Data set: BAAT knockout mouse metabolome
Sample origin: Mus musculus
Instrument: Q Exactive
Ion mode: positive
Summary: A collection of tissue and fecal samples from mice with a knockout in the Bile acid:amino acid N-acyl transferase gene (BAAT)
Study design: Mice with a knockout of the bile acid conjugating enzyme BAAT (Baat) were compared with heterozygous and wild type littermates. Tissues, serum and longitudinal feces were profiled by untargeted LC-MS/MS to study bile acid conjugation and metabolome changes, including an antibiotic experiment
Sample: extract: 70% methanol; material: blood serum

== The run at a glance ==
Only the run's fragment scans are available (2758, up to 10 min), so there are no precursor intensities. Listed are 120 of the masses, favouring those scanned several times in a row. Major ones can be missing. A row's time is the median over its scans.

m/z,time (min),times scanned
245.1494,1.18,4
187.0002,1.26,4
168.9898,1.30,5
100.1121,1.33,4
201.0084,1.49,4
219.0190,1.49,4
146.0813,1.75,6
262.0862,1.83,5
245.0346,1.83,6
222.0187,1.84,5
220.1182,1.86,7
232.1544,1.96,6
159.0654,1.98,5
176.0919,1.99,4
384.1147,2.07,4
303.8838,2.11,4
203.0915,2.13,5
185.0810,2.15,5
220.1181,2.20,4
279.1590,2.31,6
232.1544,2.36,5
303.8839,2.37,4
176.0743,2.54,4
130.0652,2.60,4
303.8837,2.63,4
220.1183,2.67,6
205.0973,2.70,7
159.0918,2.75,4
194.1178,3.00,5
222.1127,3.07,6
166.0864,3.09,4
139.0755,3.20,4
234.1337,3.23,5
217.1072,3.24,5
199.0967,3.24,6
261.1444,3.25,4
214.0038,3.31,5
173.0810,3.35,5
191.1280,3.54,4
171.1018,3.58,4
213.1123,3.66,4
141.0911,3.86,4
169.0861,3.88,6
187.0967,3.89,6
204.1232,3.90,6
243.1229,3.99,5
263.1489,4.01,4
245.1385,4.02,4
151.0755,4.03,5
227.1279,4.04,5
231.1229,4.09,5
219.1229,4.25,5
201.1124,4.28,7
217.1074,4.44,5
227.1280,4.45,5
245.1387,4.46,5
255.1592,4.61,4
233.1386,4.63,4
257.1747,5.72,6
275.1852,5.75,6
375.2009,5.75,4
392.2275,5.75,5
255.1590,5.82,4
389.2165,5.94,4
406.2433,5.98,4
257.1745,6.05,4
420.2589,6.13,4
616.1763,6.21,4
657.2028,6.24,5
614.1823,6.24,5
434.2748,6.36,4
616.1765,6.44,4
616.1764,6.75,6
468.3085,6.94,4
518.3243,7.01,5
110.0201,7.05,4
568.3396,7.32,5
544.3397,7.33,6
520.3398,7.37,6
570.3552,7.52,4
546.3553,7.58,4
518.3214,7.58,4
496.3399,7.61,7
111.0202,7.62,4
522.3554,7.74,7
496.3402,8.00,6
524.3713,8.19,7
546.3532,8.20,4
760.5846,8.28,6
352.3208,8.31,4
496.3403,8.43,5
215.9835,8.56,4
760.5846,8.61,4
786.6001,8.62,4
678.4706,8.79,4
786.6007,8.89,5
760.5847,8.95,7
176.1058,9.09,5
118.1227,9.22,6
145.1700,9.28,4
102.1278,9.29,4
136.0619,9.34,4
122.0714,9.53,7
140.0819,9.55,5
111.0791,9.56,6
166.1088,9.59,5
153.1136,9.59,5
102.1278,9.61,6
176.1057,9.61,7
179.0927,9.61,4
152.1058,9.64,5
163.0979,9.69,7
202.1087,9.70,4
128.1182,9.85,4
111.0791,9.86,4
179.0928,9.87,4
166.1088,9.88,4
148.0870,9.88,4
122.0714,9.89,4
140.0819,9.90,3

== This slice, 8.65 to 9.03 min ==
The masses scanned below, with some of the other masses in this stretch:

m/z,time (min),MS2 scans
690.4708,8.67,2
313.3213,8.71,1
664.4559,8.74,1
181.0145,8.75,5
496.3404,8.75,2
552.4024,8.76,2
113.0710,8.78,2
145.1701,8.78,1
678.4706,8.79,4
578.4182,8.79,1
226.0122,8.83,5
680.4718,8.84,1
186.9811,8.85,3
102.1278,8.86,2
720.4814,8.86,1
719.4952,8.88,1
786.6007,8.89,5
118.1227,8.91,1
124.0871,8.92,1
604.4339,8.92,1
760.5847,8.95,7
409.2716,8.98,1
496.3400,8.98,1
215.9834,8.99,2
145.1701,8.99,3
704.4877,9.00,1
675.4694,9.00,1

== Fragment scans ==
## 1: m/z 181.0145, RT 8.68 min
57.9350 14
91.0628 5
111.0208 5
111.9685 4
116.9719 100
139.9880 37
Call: Likely inorganic or metal-containing ion.

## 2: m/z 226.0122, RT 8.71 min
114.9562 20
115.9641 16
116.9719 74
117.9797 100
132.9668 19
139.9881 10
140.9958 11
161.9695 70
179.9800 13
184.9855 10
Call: Likely inorganic or metal-containing ion.

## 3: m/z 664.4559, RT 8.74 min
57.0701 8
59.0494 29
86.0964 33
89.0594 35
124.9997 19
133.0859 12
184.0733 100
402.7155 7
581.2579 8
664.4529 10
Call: The ion is C34H67NO9P+. Likely class: Glycerophospholipids.
Peak formulas, by exact mass: 664.4529: C34H67NO9P+ precursor | 184.0733: C5H15NO4P+ | 124.9997: C2H6O4P+ | 86.0964: C5H12N+ | 59.0494: C3H7O+ | 57.0701: C4H9+

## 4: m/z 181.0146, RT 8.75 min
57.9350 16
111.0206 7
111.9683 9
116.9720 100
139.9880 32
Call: Likely inorganic or metal-containing ion.

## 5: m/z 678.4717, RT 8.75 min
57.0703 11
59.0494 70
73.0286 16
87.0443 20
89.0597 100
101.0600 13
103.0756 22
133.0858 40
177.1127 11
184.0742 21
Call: Ion formula probably C35H69NO9P+. A better scan would help confirm this.
Peak formulas, by exact mass: 184.0742: C5H15NO4P+ | 103.0756: C5H11O2+ | 101.0600: C5H9O2+ | 87.0443: C4H7O2+ | 73.0286: C3H5O2+ | 59.0494: C3H7O+ | 57.0703: C4H9+

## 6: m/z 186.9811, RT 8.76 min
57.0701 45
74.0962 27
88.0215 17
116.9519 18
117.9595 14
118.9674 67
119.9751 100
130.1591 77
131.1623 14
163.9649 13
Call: Likely inorganic or metal-containing ion. A better scan would help confirm this.

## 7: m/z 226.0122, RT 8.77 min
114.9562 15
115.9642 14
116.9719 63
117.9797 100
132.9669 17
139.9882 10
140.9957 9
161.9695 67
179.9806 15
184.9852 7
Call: Likely inorganic or metal-containing ion.

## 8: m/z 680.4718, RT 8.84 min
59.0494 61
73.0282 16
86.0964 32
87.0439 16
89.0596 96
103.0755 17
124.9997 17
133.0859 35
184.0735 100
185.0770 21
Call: Low-mass fragments fit 133.0859 C6H13O3+, 103.0755 C5H11O2+, 89.0596 C4H9O2+, 87.0439 C4H7O2+, 86.0964 C5H12N+, 73.0282 C3H5O2+, 59.0494 C3H7O+.

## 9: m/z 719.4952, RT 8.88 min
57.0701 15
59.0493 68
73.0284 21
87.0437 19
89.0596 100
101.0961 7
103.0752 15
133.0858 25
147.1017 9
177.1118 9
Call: Ion formula probably C37H72N2O9P+. Another ion of the same compound would help confirm this.
Peak formulas, by exact mass: 147.1017: C7H15O3+ | 103.0752: C5H11O2+ | 101.0961: C6H13O+ | 87.0437: C4H7O2+ | 73.0284: C3H5O2+ | 59.0493: C3H7O+ | 57.0701: C4H9+

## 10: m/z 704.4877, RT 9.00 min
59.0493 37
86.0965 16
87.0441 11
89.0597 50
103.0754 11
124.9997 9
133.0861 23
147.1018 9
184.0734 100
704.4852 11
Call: Low-mass fragments fit 147.1018 C7H15O3+, 133.0861 C6H13O3+, 103.0754 C5H11O2+, 89.0597 C4H9O2+, 87.0441 C4H7O2+, 86.0965 C5H12N+, 59.0493 C3H7O+. Candidate ion formulas, none certain: C37H71NO9P+, score 0.12.

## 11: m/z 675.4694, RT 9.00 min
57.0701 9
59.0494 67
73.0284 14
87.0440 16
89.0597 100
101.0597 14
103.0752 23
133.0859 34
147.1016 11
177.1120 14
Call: Low-mass fragments fit 147.1016 C7H15O3+, 133.0859 C6H13O3+, 103.0752 C5H11O2+, 101.0597 C5H9O2+, 89.0597 C4H9O2+, 87.0440 C4H7O2+, 73.0284 C3H5O2+, 59.0494 C3H7O+, 57.0701 C4H9+. Candidate ion formulas, none certain: C36H67O11+, score 0.24.

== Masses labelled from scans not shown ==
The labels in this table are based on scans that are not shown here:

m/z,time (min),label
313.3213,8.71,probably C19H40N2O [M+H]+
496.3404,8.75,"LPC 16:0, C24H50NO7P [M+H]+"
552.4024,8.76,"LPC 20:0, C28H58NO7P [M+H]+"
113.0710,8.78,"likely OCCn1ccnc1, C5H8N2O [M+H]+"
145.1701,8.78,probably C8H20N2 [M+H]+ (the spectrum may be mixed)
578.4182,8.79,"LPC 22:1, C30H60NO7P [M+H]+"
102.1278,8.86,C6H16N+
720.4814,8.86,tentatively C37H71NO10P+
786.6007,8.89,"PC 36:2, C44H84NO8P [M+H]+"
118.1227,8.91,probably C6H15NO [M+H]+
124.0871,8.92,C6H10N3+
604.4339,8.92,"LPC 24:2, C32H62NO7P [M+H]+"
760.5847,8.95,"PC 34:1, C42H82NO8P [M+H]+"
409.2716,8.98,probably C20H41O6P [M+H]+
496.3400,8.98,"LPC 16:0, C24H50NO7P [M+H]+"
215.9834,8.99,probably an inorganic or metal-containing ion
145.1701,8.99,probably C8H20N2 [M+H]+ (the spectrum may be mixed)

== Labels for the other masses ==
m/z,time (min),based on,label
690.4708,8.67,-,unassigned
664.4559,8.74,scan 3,C34H67NO9P+
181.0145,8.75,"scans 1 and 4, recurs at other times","probably an inorganic or metal-containing ion (perhaps background, or a peak's tail)"
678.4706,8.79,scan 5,tentatively C35H69NO9P+
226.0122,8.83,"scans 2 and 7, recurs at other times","probably an inorganic or metal-containing ion (perhaps background, or a peak's tail)"
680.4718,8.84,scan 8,unassigned
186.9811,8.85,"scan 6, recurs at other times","probably an inorganic or metal-containing ion (perhaps background, or a peak's tail)"
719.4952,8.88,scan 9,tentatively C37H72N2O9P+
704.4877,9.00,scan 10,unassigned
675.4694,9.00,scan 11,unassigned